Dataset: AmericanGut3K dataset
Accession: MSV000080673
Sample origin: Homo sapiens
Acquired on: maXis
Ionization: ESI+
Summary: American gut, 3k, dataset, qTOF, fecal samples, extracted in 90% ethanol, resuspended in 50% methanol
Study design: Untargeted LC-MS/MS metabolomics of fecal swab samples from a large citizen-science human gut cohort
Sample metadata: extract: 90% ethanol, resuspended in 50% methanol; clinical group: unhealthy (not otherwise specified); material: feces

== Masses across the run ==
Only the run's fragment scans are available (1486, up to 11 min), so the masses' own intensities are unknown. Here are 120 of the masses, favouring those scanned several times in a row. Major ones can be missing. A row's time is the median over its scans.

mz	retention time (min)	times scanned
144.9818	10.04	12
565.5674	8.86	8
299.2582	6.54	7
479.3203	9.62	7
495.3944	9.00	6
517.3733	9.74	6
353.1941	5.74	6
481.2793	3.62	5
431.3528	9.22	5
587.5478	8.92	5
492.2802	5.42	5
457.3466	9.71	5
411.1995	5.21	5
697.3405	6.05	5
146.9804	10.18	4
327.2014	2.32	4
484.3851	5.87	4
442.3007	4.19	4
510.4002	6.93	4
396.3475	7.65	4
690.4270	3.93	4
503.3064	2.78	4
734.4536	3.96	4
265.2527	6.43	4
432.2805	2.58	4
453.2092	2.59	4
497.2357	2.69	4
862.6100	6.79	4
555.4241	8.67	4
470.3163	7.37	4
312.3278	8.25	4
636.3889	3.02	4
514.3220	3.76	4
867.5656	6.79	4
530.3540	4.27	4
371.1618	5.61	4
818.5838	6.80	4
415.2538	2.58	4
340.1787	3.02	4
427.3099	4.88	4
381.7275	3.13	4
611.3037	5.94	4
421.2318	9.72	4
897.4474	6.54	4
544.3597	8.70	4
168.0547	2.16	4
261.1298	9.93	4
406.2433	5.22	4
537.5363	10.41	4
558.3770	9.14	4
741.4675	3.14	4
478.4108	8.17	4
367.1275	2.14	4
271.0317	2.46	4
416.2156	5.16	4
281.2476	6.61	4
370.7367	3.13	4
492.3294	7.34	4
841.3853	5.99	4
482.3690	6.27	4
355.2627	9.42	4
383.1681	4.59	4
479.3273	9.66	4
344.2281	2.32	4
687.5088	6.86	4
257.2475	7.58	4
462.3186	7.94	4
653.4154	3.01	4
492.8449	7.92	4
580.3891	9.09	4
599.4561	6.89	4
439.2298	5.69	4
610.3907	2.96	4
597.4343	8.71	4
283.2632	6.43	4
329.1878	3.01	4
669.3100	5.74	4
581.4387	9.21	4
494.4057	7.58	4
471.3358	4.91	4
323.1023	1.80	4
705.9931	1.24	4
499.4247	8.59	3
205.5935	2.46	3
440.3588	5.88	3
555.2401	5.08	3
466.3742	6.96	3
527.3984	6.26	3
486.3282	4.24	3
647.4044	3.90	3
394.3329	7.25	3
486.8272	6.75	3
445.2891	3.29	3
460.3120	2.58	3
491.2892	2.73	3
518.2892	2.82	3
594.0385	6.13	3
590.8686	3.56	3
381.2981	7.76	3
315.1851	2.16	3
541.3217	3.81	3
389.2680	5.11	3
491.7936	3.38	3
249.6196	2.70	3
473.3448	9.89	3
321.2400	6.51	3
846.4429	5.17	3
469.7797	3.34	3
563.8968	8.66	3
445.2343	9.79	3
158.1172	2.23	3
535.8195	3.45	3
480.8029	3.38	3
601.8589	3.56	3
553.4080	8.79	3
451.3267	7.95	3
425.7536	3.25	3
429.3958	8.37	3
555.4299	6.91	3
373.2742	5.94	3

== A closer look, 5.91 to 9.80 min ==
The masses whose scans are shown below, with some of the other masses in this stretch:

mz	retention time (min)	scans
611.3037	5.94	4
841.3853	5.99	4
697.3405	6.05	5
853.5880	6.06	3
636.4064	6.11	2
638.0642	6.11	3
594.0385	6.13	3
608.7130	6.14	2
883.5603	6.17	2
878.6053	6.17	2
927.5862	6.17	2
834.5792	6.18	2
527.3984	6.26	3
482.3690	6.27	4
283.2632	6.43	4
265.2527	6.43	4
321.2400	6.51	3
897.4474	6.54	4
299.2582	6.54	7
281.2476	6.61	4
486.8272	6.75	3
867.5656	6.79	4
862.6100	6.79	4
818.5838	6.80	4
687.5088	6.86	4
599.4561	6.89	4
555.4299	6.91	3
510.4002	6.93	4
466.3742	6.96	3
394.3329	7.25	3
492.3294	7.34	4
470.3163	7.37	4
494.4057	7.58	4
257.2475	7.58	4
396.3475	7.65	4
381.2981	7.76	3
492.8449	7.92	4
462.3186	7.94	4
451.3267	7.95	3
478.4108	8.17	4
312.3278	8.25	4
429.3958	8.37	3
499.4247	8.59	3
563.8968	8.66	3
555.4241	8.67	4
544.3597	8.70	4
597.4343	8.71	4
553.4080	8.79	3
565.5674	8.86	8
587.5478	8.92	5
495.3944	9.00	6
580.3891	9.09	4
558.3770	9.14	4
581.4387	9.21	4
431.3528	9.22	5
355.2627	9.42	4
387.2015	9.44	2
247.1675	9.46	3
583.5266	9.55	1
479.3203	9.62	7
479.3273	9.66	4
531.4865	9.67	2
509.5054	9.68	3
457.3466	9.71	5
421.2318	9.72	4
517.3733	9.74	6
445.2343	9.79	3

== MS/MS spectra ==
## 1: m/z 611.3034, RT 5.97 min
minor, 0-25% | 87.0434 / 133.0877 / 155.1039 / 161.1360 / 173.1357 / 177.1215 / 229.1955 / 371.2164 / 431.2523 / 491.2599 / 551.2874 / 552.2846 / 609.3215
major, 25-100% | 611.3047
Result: The ion is C29H48NaO12+. Confidence 0.90.
Peak assignments: 87.0434 = C4H7O2+; 155.1039 = C7H16NaO2+; 229.1955 = C17H25+; 371.2164 = C21H32NaO4+; 551.2874 = C29H43O10+; 611.3047 = precursor

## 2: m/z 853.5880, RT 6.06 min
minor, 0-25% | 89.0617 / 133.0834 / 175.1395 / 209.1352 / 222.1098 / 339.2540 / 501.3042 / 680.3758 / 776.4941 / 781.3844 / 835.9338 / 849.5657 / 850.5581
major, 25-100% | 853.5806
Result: Ion formula probably C42H86NaO15+. Another ion of the same compound would help confirm this.

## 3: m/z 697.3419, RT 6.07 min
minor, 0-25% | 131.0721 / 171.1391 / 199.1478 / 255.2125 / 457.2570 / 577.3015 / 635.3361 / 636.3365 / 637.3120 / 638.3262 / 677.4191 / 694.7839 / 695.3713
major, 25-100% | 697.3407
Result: Ion formula probably C33H54NaO14+. A better scan would help confirm this.

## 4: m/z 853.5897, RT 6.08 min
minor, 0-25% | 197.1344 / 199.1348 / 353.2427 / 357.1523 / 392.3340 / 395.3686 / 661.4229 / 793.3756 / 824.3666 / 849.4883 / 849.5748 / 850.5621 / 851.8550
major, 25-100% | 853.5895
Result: Ion formula probably C42H86NaO15+. Another ion of the same compound would help confirm this.

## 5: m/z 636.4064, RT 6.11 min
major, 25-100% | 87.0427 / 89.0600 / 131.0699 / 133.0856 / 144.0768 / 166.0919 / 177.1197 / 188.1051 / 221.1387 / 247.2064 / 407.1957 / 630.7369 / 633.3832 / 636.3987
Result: Fragments with one fitting formula: 89.0600 C4H9O2+. No confident formula. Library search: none.

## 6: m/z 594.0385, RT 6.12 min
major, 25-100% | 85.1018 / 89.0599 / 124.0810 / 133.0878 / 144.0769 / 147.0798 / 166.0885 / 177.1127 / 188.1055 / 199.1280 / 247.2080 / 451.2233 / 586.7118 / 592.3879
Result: Fragments with one fitting formula: 89.0599 C4H9O2+, 85.1018 C6H13+. No confident formula. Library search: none.

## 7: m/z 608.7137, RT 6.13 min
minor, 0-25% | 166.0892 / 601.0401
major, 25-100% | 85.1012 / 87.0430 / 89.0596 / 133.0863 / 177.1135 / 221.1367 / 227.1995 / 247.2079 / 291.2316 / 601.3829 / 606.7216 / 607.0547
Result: Fragments with one fitting formula: 133.0863 C6H13O3+, 89.0596 C4H9O2+, 87.0430 C4H7O2+, 85.1012 C6H13+. No confident formula. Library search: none.

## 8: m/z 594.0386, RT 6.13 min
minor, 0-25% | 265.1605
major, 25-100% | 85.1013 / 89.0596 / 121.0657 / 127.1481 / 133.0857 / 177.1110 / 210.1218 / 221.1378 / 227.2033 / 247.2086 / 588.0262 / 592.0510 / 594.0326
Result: Fragments with one fitting formula: 127.1481 C9H19+, 89.0596 C4H9O2+, 85.1013 C6H13+. No confident formula. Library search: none.

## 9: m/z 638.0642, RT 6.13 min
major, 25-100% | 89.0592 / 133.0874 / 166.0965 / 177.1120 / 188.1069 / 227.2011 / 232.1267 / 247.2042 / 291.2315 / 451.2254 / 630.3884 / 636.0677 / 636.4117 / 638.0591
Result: Fragments with one fitting formula: 166.0965 C8H12N3O+, 89.0592 C4H9O2+. No confident formula. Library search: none.

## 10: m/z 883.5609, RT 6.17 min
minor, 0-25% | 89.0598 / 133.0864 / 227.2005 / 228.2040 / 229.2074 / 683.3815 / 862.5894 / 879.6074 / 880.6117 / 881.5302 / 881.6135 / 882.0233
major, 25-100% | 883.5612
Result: [M+Na]+ of C42H84O17; a weak lead is CCCCCCCCCCCC(=O)OCCOCCOCCOCCOCCOCCOCCOCCOCCOCCOCCOCCOCCOCCOCCO or something close to it.

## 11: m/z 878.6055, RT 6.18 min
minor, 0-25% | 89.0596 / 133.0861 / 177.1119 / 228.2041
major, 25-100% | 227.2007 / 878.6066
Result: Comes out with scan 10, and together they fit one molecule, C42H84O17, as [M+Na]+ there and [M+NH4]+ here. [M+NH4]+ of C42H84O17; probably CCCCCCCCCCCC(=O)OCCOCCOCCOCCOCCOCCOCCOCCOCCOCCOCCOCCOCCOCCOCCO or a near isomer. Confidence 0.76. Class: Fatty Acyls.
Peak assignments: 89.0596 = C4H9O2+; 133.0861 = C6H13O3+; 227.2007 = C14H27O2+; 878.6066 = precursor

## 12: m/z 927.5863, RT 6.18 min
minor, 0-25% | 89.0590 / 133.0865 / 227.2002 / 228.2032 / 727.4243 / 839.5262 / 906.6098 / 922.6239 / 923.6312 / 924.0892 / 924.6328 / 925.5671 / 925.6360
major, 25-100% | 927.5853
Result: Ion formula probably C44H88NaO18+. A better scan would help confirm this.

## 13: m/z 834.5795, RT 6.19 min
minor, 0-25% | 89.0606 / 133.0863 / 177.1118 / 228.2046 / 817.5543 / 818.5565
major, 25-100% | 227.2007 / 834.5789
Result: [M+NH4]+ of C40H80O16; probably CCCCCCCCCCCC(=O)OCCOCCOCCOCCOCCOCCOCCOCCOCCOCCOCCOCCOCCOCCO or a near isomer. Confidence 0.76. Class: Fatty Acyls.
Peak assignments: 133.0863 = C6H13O3+; 227.2007 = C14H27O2+; 817.5543 = C40H81O16+ (NH3 lost); 834.5789 = precursor

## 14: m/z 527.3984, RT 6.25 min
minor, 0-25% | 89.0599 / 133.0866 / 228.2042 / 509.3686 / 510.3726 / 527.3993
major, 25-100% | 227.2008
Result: Ion formula probably C26H56NO9+. What was isolated is the M+1 isotope of that ion. Confidence 0.51.

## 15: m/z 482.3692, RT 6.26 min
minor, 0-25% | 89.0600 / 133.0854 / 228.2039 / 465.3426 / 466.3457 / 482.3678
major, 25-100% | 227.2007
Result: [M+NH4]+ of C24H48O8; probably CCCCCCCCCCCC(=O)OCCOCCOCCOCCOCCOCCO or a near isomer. Confidence 0.77. Class: Fatty Acyls.
Peak assignments: 227.2007 = C14H27O2+; 465.3426 = C24H49O8+ (NH3 lost); 482.3678 = precursor

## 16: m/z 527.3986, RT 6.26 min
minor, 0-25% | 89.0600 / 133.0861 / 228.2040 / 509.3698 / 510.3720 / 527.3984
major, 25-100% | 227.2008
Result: Ion formula probably C26H56NO9+. What was isolated is the M+1 isotope of that ion. Confidence 0.52.

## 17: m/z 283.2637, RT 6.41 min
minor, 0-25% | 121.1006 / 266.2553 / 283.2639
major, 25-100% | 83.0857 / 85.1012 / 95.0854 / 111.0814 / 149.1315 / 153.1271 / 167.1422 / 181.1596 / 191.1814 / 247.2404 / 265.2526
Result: The ion is C18H35O2+. Confidence 1.00.
Peak assignments: 83.0857 = C6H11+; 85.1012 = C6H13+ (C12H22O2 lost); 95.0854 = C7H11+ (C11H24O2 lost); 121.1006 = C9H13+; 149.1315 = C11H17+; 153.1271 = C10H17O+ (C8H18O lost); 167.1422 = C11H19O+ (C7H16O lost); 247.2404 = C18H31+ (2 H2O lost); 265.2526 = C18H33O+ (H2O lost); 283.2639 = precursor

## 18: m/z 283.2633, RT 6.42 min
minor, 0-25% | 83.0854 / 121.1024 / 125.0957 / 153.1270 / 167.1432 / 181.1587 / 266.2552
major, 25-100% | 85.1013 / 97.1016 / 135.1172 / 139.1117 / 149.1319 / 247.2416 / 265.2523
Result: The ion is C18H35O2+. Confidence 1.00.
Peak assignments: 83.0854 = C6H11+; 85.1013 = C6H13+ (C12H22O2 lost); 97.1016 = C7H13+ (C11H22O2 lost); 125.0957 = C8H13O+ (C10H22O lost); 135.1172 = C10H15+; 139.1117 = C9H15O+ (C9H20O lost); 149.1319 = C11H17+; 153.1270 = C10H17O+ (C8H18O lost); 167.1432 = C11H19O+ (C7H16O lost); 181.1587 = C12H21O+ (C6H14O lost); 247.2416 = C18H31+ (2 H2O lost); 265.2523 = C18H33O+ (H2O lost)

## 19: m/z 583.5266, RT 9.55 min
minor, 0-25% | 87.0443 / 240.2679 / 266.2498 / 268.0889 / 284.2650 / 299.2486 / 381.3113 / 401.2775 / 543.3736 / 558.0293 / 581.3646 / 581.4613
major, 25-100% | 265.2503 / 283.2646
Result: The ion is C36H71O5+. A better scan would help confirm this.

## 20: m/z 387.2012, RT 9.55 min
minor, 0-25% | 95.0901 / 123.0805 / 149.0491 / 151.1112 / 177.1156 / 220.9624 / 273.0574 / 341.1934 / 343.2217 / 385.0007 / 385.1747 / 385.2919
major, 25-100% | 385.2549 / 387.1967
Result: Losses from the precursor: CH2O2 to 341.1934. Fragments with one fitting formula: 123.0805 C8H11O+. No confident formula. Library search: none.

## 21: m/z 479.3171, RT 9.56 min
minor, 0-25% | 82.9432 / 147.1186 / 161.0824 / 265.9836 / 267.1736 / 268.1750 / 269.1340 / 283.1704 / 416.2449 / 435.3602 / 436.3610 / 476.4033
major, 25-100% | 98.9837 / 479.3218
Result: No confident formula. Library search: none.

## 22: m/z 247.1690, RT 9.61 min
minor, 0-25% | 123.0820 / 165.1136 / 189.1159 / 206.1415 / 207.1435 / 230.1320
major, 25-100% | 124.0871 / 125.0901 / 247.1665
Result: Ion formula probably C16H23O2+. A better scan would help confirm this. Confidence 0.87.

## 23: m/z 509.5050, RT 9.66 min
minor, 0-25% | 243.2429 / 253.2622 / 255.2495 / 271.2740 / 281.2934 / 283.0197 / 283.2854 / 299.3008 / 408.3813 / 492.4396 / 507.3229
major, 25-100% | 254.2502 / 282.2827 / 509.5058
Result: Ion formula probably C32H65N2O2+. A better scan would help confirm this.

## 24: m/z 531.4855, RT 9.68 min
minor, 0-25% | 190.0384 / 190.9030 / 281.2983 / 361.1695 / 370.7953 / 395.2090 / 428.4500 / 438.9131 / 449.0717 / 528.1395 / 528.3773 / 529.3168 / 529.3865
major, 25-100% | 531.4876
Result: Ion formula probably C32H64N2NaO2+. Another ion of the same compound would help confirm this.

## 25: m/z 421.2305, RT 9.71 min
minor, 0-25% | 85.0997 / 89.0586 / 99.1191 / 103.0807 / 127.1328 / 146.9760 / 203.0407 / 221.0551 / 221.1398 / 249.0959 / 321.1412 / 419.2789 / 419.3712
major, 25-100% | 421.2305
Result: The ion is C18H39NaO7P+. A better scan would help confirm this.

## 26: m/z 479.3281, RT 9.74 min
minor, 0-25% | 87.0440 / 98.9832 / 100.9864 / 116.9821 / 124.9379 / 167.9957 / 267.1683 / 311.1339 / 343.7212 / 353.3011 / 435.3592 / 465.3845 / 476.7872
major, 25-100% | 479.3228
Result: Fragments with one fitting formula: 87.0440 C4H7O2+. No confident formula. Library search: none.

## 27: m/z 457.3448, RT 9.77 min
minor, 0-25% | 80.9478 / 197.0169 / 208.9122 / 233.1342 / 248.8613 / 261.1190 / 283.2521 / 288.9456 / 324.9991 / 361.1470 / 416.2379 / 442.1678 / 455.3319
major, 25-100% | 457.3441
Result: Ion formula probably C28H45N2O3+. A better scan would help confirm this.

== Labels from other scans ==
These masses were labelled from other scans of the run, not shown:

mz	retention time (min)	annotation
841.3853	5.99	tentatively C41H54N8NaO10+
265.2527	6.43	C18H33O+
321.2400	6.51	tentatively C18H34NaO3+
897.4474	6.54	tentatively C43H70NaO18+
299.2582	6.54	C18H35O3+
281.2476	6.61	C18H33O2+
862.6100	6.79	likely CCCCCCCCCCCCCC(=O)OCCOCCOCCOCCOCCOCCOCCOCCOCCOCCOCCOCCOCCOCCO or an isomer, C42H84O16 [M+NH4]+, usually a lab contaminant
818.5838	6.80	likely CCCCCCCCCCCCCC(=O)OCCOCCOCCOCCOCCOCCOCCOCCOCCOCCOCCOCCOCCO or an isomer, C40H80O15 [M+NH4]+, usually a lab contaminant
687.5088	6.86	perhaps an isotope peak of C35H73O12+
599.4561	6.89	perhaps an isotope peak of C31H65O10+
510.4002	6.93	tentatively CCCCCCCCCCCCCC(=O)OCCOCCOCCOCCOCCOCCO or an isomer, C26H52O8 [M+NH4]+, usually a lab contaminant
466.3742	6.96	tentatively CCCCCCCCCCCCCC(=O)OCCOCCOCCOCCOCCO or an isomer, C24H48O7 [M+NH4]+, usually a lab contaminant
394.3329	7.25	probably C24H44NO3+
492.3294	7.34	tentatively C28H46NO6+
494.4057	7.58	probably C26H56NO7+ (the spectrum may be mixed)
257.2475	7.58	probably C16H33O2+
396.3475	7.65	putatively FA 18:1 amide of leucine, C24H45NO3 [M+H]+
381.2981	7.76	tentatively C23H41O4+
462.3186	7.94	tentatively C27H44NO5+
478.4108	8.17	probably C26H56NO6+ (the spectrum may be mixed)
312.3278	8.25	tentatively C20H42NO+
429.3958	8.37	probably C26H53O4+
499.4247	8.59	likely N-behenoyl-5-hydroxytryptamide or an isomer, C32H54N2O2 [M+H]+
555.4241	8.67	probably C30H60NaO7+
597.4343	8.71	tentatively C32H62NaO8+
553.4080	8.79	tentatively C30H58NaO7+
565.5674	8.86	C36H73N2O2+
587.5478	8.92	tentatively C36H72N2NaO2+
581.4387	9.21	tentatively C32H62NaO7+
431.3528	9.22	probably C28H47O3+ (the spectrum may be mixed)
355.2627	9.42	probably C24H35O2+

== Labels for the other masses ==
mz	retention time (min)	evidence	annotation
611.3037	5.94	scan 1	C29H48NaO12+
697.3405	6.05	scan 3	tentatively C33H54NaO14+
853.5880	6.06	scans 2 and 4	tentatively C42H86NaO15+
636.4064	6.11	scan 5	not assigned
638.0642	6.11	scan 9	not assigned
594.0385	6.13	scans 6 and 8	not assigned
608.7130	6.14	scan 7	not assigned
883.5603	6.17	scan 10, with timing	probably [M+Na]+ of the molecule that gives 878.6053 (C42H84O17), usually a lab contaminant
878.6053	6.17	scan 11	likely CCCCCCCCCCCC(=O)OCCOCCOCCOCCOCCOCCOCCOCCOCCOCCOCCOCCOCCOCCOCCO or an isomer, C42H84O17 [M+NH4]+, usually a lab contaminant
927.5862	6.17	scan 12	tentatively C44H88NaO18+
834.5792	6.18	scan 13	likely CCCCCCCCCCCC(=O)OCCOCCOCCOCCOCCOCCOCCOCCOCCOCCOCCOCCOCCOCCO or an isomer, C40H80O16 [M+NH4]+, usually a lab contaminant
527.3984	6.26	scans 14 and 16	perhaps an isotope peak of C26H56NO9+, in a PEG-type series, so probably a contaminant
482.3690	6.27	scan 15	likely CCCCCCCCCCCC(=O)OCCOCCOCCOCCOCCOCCO or an isomer, C24H48O8 [M+NH4]+, usually a lab contaminant
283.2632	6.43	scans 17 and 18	C18H35O2+
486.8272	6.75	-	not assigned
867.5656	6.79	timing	probably [M+Na]+ of the molecule that gives 862.6100 (C42H84O16), usually a lab contaminant
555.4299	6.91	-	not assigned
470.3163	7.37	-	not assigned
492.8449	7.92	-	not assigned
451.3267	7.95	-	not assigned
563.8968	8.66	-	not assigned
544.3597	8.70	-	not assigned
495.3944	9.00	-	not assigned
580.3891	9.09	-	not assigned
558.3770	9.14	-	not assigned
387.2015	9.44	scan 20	not assigned
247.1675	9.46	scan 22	tentatively C16H23O2+
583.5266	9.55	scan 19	probably C36H71O5+
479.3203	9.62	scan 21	not assigned
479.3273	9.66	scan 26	not assigned
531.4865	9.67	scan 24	tentatively C32H64N2NaO2+
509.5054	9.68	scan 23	tentatively C32H65N2O2+
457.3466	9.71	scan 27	tentatively C28H45N2O3+
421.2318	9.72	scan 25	probably C18H39NaO7P+
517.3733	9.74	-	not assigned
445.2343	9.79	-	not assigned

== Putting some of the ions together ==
- At 6.17 min, 2 masses probably come from one molecule, likely CCCCCCCCCCCC(=O)OCCOCCOCCOCCOCCOCCOCCOCCOCCOCCOCCOCCOCCOCCOCCO or an isomer (C42H84O17), usually a lab contaminant: 878.6053 [M+NH4]+ and 883.5603 [M+Na]+.
- At 6.79 min, 2 masses probably come from one molecule, likely CCCCCCCCCCCCCC(=O)OCCOCCOCCOCCOCCOCCOCCOCCOCCOCCOCCOCCOCCOCCO or an isomer (C42H84O16), usually a lab contaminant: 862.6100 [M+NH4]+ and 867.5656 [M+Na]+.